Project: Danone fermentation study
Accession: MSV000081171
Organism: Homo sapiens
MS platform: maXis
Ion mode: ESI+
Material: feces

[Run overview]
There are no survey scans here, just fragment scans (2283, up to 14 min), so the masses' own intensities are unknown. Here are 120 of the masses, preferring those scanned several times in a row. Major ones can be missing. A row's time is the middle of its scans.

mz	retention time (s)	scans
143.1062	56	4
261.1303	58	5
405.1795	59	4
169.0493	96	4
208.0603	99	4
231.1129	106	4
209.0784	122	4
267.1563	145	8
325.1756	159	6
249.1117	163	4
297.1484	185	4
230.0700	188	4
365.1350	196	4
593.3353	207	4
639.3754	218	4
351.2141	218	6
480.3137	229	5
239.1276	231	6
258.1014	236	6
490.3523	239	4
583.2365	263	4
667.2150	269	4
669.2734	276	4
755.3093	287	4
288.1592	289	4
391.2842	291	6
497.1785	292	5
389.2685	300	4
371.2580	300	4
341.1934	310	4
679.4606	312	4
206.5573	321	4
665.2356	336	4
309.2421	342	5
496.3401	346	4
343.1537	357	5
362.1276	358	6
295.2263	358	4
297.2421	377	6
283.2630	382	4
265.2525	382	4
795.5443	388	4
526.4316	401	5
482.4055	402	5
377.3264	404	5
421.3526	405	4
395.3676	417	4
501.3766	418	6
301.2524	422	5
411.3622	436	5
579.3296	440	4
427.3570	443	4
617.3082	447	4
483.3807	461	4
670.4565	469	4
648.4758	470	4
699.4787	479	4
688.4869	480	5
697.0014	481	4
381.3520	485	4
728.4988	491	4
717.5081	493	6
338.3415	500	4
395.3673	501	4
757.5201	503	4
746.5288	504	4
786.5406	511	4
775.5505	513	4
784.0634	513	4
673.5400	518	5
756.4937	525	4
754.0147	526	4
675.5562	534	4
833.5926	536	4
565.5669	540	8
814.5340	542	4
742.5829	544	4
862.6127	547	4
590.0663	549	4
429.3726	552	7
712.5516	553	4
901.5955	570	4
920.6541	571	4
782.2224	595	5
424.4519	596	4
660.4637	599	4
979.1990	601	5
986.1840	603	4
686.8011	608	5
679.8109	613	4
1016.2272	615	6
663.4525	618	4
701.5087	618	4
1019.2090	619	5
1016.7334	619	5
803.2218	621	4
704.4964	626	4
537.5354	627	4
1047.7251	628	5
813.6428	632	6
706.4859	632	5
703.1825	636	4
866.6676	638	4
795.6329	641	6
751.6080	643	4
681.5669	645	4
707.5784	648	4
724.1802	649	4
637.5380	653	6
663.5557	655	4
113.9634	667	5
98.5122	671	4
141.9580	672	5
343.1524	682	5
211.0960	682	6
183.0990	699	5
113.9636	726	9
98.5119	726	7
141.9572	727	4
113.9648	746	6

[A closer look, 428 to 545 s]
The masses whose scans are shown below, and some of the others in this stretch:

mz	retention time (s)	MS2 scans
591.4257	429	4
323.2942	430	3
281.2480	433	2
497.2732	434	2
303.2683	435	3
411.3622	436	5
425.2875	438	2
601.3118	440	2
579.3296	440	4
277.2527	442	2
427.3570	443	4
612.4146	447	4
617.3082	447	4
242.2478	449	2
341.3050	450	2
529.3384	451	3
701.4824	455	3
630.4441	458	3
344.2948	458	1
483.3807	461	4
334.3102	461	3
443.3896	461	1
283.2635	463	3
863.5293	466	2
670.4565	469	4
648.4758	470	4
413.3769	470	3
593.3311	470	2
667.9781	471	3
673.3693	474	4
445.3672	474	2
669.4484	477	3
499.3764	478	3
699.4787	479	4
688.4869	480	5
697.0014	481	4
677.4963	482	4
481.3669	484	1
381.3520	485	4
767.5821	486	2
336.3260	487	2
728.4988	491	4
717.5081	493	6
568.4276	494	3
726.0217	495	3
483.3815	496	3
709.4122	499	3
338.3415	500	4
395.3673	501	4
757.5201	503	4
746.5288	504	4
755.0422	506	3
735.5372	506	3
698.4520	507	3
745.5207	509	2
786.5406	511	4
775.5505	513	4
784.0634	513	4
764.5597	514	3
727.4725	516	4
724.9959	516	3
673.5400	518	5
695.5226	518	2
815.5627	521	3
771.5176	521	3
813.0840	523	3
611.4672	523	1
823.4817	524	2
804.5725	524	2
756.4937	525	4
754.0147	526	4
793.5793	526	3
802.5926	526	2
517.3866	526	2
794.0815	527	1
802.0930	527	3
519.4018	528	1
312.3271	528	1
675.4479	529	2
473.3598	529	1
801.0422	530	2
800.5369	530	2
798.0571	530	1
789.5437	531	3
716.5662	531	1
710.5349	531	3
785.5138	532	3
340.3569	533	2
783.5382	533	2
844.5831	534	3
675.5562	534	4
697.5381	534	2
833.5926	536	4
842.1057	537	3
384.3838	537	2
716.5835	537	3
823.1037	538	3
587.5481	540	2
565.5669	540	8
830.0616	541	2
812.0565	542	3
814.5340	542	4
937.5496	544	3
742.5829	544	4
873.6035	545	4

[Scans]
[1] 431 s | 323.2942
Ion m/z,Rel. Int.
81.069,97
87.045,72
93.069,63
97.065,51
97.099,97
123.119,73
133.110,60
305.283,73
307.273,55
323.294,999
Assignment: Tentative composition C21H39O2+.

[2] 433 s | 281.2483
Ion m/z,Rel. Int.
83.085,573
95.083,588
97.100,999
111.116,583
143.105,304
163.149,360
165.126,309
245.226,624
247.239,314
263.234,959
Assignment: Composition C18H33O2+; not identified further.

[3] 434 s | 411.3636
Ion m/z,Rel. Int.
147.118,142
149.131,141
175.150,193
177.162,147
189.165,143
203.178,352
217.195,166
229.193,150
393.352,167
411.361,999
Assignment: Tentative composition C29H47O+.
Peaks: m/z 147.118 C11H15+; m/z 149.131 C11H17+; m/z 189.165 C14H21+; m/z 203.178 C15H23+; m/z 217.195 C16H25+ loss of C13H22O; m/z 229.193 C17H25+ loss of C12H22O; m/z 393.352 C29H45+ loss of H2O; m/z 411.361 C29H47O+ (precursor)

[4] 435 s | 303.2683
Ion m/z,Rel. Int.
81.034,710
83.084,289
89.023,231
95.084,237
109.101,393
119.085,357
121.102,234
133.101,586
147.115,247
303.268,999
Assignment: Composition C21H35O+; not identified further. This scan alone may not settle the call.
Peaks: m/z 81.034 C5H5O+; m/z 83.084 C6H11+; m/z 109.101 C8H13+ loss of C13H22O; m/z 119.085 C9H11+ loss of C12H24O; m/z 121.102 C9H13+ loss of C12H22O; m/z 133.101 C10H13+ loss of C11H22O; m/z 303.268 C21H35O+ (precursor)
Structure candidates for C21H34O [M+H]+, most likely first: 5% CCC1C(=O)CC2C3CCC4CCCCC4(C)C3CCC12C; 5% CC1(C)CC2C3CCC4CCCCC4(C)C3CCC2(C)C1=O; 5% CCC1CCC2C3CCC4CCCC(=O)C4(C)C3CCC12C; 3% CCC1CCC2C3CCC4CC(=O)CCC4(C)C3CCC12C; 82% not listed

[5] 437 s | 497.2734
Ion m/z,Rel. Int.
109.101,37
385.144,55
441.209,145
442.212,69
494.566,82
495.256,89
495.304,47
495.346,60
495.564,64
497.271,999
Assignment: Tentative composition C28H42NaO4S+. This scan alone may not settle the call.

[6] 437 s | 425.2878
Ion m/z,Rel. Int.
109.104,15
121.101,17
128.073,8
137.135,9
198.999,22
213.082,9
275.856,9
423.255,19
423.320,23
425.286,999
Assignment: Tentative composition C22H42NaO6+. This scan alone may not settle the call.

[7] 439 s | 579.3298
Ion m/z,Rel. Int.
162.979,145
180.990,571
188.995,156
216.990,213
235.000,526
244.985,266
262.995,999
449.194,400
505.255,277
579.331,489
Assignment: C28H52O10P+; most likely C28H51O10P as [M+H]+. No structure assigned. This scan alone may not settle the call.
Peaks: m/z 162.979 C4H4O5P+; m/z 180.990 C4H6O6P+; m/z 188.995 C6H6O5P+; m/z 216.990 C7H6O6P+; m/z 235.000 C7H8O7P+; m/z 244.985 C8H6O7P+; m/z 449.194 C20H34O9P+ loss of C8H18O; m/z 505.255 C24H42O9P+ loss of C4H10O; m/z 579.331 C28H52O10P+ (precursor)
Structure candidates for C28H51O10P [M+H]+, most likely first: 13% CCCCOC(=O)CC(C(=O)OCCCC)P(=O)(OCCCC)C(CC(=O)OCCCC)C(=O)OCCCC (in silico); 87% not listed

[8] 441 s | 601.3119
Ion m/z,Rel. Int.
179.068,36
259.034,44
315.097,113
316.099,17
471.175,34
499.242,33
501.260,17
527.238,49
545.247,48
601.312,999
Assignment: Elutes with scan 7, and together they fit one molecule, C28H51O10P, as [M+H]+ there and [M+Na]+ here. That would make the ion C28H51NaO10P+.
Peaks: m/z 179.068 C8H12NaO3+; m/z 259.034 C8H13NaO6P+; m/z 471.175 C20H33NaO9P+ loss of C8H18O; m/z 527.238 C24H41NaO9P+ loss of C4H10O; m/z 545.247 C24H43NaO10P+ loss of C4H8; m/z 601.312 C28H51NaO10P+ (precursor)

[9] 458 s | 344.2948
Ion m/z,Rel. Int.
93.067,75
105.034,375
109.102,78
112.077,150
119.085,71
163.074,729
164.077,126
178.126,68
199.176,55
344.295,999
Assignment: Fragments with one fitting formula: 112.077 C6H10NO+, 109.102 C8H13+. No confident formula. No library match.

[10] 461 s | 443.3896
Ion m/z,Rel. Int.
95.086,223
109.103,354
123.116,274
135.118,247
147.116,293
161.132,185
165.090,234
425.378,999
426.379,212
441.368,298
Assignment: Composition C30H51O2+; not identified further.
Peaks: m/z 95.086 C7H11+; m/z 123.116 C9H15+; m/z 135.118 C10H15+; m/z 147.116 C11H15+; m/z 161.132 C12H17+; m/z 165.090 C10H13O2+; m/z 425.378 C30H49O+ loss of H2O

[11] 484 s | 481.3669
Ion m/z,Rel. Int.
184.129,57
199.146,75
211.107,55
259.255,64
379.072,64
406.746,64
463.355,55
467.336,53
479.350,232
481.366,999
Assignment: Precursor loses H2O to 463.355. No confident formula. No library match.

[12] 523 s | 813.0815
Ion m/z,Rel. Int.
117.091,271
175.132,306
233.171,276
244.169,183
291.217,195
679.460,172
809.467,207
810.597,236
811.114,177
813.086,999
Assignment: No confident formula. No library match.

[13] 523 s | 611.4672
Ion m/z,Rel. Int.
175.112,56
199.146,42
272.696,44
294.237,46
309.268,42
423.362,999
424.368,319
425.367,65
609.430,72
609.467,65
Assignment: Tentative composition C39H63O5+.
Peaks: m/z 175.112 C12H15O+; m/z 423.362 C30H47O+ loss of C9H16O4

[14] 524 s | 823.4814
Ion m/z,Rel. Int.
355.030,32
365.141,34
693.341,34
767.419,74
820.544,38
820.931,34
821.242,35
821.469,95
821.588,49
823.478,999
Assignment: Composition C42H72NaO14+; not identified further. This scan alone may not settle the call.

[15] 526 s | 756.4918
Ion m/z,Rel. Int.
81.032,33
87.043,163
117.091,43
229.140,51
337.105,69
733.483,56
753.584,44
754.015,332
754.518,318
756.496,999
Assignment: Tentative composition C40H70NO12+. This scan alone may not settle the call.

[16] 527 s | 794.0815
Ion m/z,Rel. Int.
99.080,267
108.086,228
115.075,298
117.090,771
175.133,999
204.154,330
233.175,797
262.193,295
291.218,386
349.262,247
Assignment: No confident formula. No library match.

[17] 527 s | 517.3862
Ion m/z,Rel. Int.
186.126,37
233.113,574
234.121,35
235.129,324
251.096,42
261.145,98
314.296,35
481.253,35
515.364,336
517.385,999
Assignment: C30H54NaO5+; most likely C30H54O5 as [M+Na]+. No structure assigned. This scan alone may not settle the call.
Peaks: m/z 233.113 C12H18NaO3+; m/z 235.129 C12H20NaO3+; m/z 261.145 C14H22NaO3+; m/z 517.385 C30H54NaO5+ (precursor)

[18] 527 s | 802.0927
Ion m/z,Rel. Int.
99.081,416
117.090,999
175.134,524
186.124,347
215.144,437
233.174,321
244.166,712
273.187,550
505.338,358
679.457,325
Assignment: No confident formula. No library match.

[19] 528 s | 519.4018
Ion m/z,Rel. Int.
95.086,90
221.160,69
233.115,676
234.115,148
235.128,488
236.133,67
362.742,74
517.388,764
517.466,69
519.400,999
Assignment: Tentative composition C32H55O5+. This scan alone may not settle the call.

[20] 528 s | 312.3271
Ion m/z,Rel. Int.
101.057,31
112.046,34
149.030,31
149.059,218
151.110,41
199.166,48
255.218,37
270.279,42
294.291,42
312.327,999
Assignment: Tentative composition C20H42NO+. This scan alone may not settle the call.

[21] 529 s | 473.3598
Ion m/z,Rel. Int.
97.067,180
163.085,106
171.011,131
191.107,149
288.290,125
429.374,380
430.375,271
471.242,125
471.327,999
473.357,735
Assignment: No confident formula. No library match.

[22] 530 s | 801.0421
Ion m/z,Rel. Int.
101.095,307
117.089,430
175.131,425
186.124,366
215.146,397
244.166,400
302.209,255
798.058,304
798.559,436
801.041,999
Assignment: No confident formula. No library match.

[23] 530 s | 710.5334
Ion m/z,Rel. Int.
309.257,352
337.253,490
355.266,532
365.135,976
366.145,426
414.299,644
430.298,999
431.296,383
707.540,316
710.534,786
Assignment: C44H72NO6+; most likely C44H71NO6 as [M+H]+. No structure assigned. Likely class: Steroids and steroid derivatives.
Peaks: m/z 309.257 C23H33+; m/z 337.253 C24H33O+; m/z 414.299 C26H40NO3+; m/z 430.298 C26H40NO4+; m/z 710.534 C44H72NO6+ (precursor)
Structure candidates for C44H71NO6 [M+H]+, most likely first: 17% CCCCCC=CCC=CCCCCCCCC(=O)OC1CCC2(C)C(CCC3C2CC(=O)C2(C)C(C(C)CCC(=O)NCC(=O)O)CCC32)C1 (in silico); 83% not listed

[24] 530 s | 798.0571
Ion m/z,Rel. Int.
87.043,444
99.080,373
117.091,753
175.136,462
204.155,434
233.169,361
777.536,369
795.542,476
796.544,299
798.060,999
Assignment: Fragments with one fitting formula: 87.043 C4H7O2+. No confident formula. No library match.

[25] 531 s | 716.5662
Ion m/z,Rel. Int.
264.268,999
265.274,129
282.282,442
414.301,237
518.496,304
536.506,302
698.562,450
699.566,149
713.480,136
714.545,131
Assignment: Probably HexCer 34:1;O3, C40H77NO9, as [M+H]+.
Peaks: m/z 264.268 C18H34N+; m/z 518.496 C34H64NO2+ loss of C6H14O7; m/z 536.506 C34H66NO3+ loss of C6H12O6; m/z 698.562 C40H76NO8+ loss of H2O

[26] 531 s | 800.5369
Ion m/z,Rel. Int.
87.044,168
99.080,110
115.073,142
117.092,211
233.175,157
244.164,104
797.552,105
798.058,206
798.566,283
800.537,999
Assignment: Tentative composition C43H79NO10P+. This scan alone may not settle the call.

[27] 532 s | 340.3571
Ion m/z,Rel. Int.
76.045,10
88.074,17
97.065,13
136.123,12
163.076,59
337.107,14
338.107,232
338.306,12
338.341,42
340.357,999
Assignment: Tentative composition C22H46NO+.

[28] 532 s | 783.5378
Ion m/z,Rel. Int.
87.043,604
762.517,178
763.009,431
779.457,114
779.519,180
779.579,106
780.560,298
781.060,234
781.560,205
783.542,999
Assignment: Fragments with one fitting formula: 87.043 C4H7O2+. No confident formula. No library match.

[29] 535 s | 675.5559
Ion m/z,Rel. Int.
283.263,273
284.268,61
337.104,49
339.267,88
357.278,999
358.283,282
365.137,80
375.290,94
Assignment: C42H75O6+; most likely C42H74O6 as [M+H]+. No structure assigned. Likely class: Steroids and steroid derivatives.
Peaks: m/z 283.263 C18H35O2+; m/z 339.267 C24H35O+; m/z 357.278 C24H37O2+; m/z 375.290 C24H39O3+
Structure candidates for C42H74O6 [M+H]+, most likely first: 8% CCCCCCC(O)CCCCCCCCCCC(=O)OC1CCC2(C)C(CCC3C2CC(O)C2(C)C(C(C)CCC(=O)O)CCC32)C1 (in silico); 6% CCCCCCC(O)CCCCCCCCCCC(=O)OC1CCC2(C)C(C1)CC(O)C1C2CCC2(C)C(C(C)CCC(=O)O)CCC12 (in silico); 86% not listed

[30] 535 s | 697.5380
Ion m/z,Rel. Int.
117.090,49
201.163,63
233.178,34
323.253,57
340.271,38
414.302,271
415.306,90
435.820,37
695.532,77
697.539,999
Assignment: Appears at about the same time as scan 29, and together they fit one molecule, C42H74O6, as [M+H]+ there and [M+Na]+ here. From this scan alone: Tentative composition C44H73O6+. Another ion of the same compound would help confirm this.

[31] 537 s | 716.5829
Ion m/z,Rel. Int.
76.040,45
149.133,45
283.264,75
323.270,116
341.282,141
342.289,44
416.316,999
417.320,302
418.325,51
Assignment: Composition C44H78NO6+; not identified further. Likely class: Steroids and steroid derivatives.
Peaks: m/z 76.040 C2H6NO2+; m/z 149.133 C11H17+; m/z 283.264 C18H35O2+; m/z 323.270 C24H35+; m/z 341.282 C24H37O+; m/z 416.316 C26H42NO3+

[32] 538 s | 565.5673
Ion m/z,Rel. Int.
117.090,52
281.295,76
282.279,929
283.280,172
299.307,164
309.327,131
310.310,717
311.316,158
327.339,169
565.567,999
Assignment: [M+H]+ of C36H72N2O2; probably N-[2-(hexadecanoylamino)ethyl]octadecanamide, CCCCCCCCCCCCCCCCCC(=O)NCCNC(=O)CCCCCCCCCCCCCCC or a near isomer.
Peaks: m/z 117.090 C6H13O2+; m/z 281.295 C18H37N2+; m/z 282.279 C18H36NO+; m/z 299.307 C18H39N2O+; m/z 309.327 C20H41N2+; m/z 310.310 C20H40NO+; m/z 327.339 C20H43N2O+; m/z 565.567 C36H73N2O2+ (precursor)

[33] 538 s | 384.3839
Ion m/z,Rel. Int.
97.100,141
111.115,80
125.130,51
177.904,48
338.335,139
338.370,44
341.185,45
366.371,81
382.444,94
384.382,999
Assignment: Tentative composition C24H50NO2+.

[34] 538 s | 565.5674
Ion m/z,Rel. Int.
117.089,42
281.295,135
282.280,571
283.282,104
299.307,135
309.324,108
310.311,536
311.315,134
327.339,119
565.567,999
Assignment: [M+H]+ of C36H72N2O2; probably N-[2-(hexadecanoylamino)ethyl]octadecanamide, CCCCCCCCCCCCCCCCCC(=O)NCCNC(=O)CCCCCCCCCCCCCCC or a near isomer.
Peaks: m/z 281.295 C18H37N2+; m/z 282.280 C18H36NO+; m/z 299.307 C18H39N2O+; m/z 309.324 C20H41N2+; m/z 310.311 C20H40NO+; m/z 327.339 C20H43N2O+; m/z 565.567 C36H73N2O2+ (precursor)

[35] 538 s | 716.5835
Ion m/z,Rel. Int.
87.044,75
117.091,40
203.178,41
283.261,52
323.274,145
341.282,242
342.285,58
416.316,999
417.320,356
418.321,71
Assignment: C44H78NO6+; most likely C44H77NO6 as [M+H]+. No structure assigned. Likely class: Steroids and steroid derivatives.
Peaks: m/z 87.044 C4H7O2+; m/z 117.091 C6H13O2+; m/z 203.178 C15H23+; m/z 283.261 C18H35O2+; m/z 323.274 C24H35+; m/z 341.282 C24H37O+; m/z 416.316 C26H42NO3+
Structure candidates for C44H77NO6 [M+H]+, most likely first: 17% CCCCCCC(O)CCCCCCCCCCC(=O)OC1CCC2(C)C(CCC3C2CCC2(C)C(C(C)CCC(=O)NCC(=O)O)CCC32)C1 (in silico); 83% not listed

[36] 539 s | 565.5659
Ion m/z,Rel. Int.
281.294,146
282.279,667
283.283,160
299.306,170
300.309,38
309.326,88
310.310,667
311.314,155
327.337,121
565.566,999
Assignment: [M+H]+ of C36H72N2O2; probably N-[2-(hexadecanoylamino)ethyl]octadecanamide, CCCCCCCCCCCCCCCCCC(=O)NCCNC(=O)CCCCCCCCCCCCCCC or a near isomer.
Peaks: m/z 281.294 C18H37N2+; m/z 282.279 C18H36NO+; m/z 299.306 C18H39N2O+; m/z 309.326 C20H41N2+; m/z 310.310 C20H40NO+; m/z 327.337 C20H43N2O+; m/z 565.566 C36H73N2O2+ (precursor)

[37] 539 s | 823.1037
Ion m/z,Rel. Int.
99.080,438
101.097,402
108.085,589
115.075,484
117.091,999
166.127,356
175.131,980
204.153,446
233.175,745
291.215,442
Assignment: No confident formula. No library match.

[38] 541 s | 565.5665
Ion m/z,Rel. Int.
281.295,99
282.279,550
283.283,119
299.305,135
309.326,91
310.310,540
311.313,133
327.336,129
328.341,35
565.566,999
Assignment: [M+H]+ of C36H72N2O2; probably N-[2-(hexadecanoylamino)ethyl]octadecanamide, CCCCCCCCCCCCCCCCCC(=O)NCCNC(=O)CCCCCCCCCCCCCCC or a near isomer. Likely class: Fatty Acyls.
Peaks: m/z 281.295 C18H37N2+; m/z 282.279 C18H36NO+; m/z 299.305 C18H39N2O+; m/z 309.326 C20H41N2+; m/z 310.310 C20H40NO+; m/z 327.336 C20H43N2O+; m/z 565.566 C36H73N2O2+ (precursor)

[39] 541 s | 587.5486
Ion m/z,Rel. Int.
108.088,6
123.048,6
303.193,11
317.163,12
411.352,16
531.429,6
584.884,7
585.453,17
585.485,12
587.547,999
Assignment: Comes out with scan 32, and together they fit one molecule, C36H72N2O2, as [M+H]+ there and [M+Na]+ here. That would make the ion C36H72N2NaO2+.

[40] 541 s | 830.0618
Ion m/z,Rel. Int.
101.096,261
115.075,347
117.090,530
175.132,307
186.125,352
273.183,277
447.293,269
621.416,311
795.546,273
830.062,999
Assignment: No confident formula. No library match.

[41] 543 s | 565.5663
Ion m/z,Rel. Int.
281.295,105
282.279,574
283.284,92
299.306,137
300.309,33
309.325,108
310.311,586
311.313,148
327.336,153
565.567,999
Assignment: [M+H]+ of C36H72N2O2; probably N-[2-(hexadecanoylamino)ethyl]octadecanamide, CCCCCCCCCCCCCCCCCC(=O)NCCNC(=O)CCCCCCCCCCCCCCC or a near isomer. Likely class: Fatty Acyls.
Peaks: m/z 281.295 C18H37N2+; m/z 282.279 C18H36NO+; m/z 299.306 C18H39N2O+; m/z 309.325 C20H41N2+; m/z 310.311 C20H40NO+; m/z 327.336 C20H43N2O+; m/z 565.567 C36H73N2O2+ (precursor)

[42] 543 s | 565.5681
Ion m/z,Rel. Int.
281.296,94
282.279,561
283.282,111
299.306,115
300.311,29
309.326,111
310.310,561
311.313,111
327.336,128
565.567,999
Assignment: [M+H]+ of C36H72N2O2; probably N-[2-(hexadecanoylamino)ethyl]octadecanamide, CCCCCCCCCCCCCCCCCC(=O)NCCNC(=O)CCCCCCCCCCCCCCC or a near isomer. Likely class: Fatty Acyls.
Peaks: m/z 281.296 C18H37N2+; m/z 282.279 C18H36NO+; m/z 299.306 C18H39N2O+; m/z 309.326 C20H41N2+; m/z 310.310 C20H40NO+; m/z 327.336 C20H43N2O+; m/z 565.567 C36H73N2O2+ (precursor)

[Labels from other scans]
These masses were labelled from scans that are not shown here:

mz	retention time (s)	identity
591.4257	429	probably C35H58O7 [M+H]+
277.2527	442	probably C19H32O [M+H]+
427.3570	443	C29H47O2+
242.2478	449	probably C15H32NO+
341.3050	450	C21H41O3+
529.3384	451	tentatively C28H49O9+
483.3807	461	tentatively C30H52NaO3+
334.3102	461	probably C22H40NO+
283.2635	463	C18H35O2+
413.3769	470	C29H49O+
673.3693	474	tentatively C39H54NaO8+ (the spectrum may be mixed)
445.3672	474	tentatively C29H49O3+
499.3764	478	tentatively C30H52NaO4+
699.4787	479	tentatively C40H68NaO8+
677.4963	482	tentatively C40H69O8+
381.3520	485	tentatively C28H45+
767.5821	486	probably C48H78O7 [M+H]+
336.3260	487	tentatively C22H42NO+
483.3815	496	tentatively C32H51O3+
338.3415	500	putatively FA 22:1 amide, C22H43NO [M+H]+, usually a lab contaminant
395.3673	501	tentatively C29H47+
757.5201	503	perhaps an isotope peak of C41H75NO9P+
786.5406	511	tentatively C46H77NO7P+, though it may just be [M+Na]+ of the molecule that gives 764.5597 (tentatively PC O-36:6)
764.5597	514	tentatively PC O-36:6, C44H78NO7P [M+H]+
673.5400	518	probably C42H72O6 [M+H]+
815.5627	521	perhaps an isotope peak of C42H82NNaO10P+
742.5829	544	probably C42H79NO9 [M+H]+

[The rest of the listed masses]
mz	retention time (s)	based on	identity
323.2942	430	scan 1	tentatively C21H39O2+
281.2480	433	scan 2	probably C18H33O2+
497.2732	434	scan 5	tentatively C28H42NaO4S+
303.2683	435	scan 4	probably C21H35O+
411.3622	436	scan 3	tentatively C29H47O+
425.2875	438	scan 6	tentatively C22H42NaO6+
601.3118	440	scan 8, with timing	probably [M+Na]+ of the molecule that gives 579.3296 (C28H51O10P)
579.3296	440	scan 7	probably C28H51O10P [M+H]+
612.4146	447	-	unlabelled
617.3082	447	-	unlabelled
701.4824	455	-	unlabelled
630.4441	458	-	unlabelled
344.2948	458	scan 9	unlabelled
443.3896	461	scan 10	C30H51O2+
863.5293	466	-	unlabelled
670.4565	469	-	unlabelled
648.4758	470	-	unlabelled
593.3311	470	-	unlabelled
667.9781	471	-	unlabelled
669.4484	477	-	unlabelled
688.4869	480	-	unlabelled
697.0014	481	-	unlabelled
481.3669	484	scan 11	unlabelled
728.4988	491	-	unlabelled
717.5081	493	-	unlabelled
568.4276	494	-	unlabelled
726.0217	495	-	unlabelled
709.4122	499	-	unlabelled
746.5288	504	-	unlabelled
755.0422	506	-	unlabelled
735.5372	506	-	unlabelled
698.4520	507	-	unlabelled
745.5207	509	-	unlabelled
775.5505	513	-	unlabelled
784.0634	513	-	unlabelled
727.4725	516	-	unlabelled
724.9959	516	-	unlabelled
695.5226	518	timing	probably [M+Na]+ of the molecule that gives 673.5400 (C42H72O6)
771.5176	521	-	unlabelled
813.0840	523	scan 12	unlabelled
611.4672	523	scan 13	tentatively C39H63O5+
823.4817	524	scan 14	probably C42H72NaO14+
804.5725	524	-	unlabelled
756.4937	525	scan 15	tentatively C40H70NO12+
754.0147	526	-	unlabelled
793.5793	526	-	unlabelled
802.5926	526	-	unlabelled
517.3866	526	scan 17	probably C30H54O5 [M+Na]+
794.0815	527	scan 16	unlabelled
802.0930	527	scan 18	unlabelled
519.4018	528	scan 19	tentatively C32H55O5+
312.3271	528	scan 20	tentatively C20H42NO+
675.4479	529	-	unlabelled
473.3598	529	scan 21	unlabelled
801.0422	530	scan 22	unlabelled
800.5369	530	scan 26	tentatively C43H79NO10P+
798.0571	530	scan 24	unlabelled
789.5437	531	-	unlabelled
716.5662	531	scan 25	likely HexCer 34:1;O3, C40H77NO9 [M+H]+
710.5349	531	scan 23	probably C44H71NO6 [M+H]+
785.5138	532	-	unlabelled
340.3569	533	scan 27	tentatively C22H46NO+
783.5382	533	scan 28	unlabelled
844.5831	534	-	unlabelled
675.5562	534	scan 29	probably C42H74O6 [M+H]+
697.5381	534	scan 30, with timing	tentatively C44H73O6+, though it may just be [M+Na]+ of the molecule that gives 675.5562 (C42H74O6)
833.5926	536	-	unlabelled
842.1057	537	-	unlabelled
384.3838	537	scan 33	tentatively C24H50NO2+
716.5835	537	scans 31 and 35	probably C44H77NO6 [M+H]+
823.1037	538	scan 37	unlabelled
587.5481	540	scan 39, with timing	probably [M+Na]+ of the molecule that gives 565.5669 (likely N-[2-(hexadecanoylamino)ethyl]octadecanamide or an isomer), usually a lab contaminant
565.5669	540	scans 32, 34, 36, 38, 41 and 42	likely N-[2-(hexadecanoylamino)ethyl]octadecanamide or an isomer, C36H72N2O2 [M+H]+, usually a lab contaminant
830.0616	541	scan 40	unlabelled
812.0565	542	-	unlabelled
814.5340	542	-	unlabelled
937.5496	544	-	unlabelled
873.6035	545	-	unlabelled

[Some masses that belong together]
- At 440 s, 2 masses probably come from one molecule, C28H51O10P: 579.3296 [M+H]+ and 601.3118 [M+Na]+.
- At 518 s, 2 masses probably come from one molecule, C42H72O6: 673.5400 [M+H]+ and 695.5226 [M+Na]+.
- At 540 s, 2 masses probably come from one molecule, likely N-[2-(hexadecanoylamino)ethyl]octadecanamide or an isomer (C36H72N2O2), usually a lab contaminant: 565.5669 [M+H]+ and 587.5481 [M+Na]+.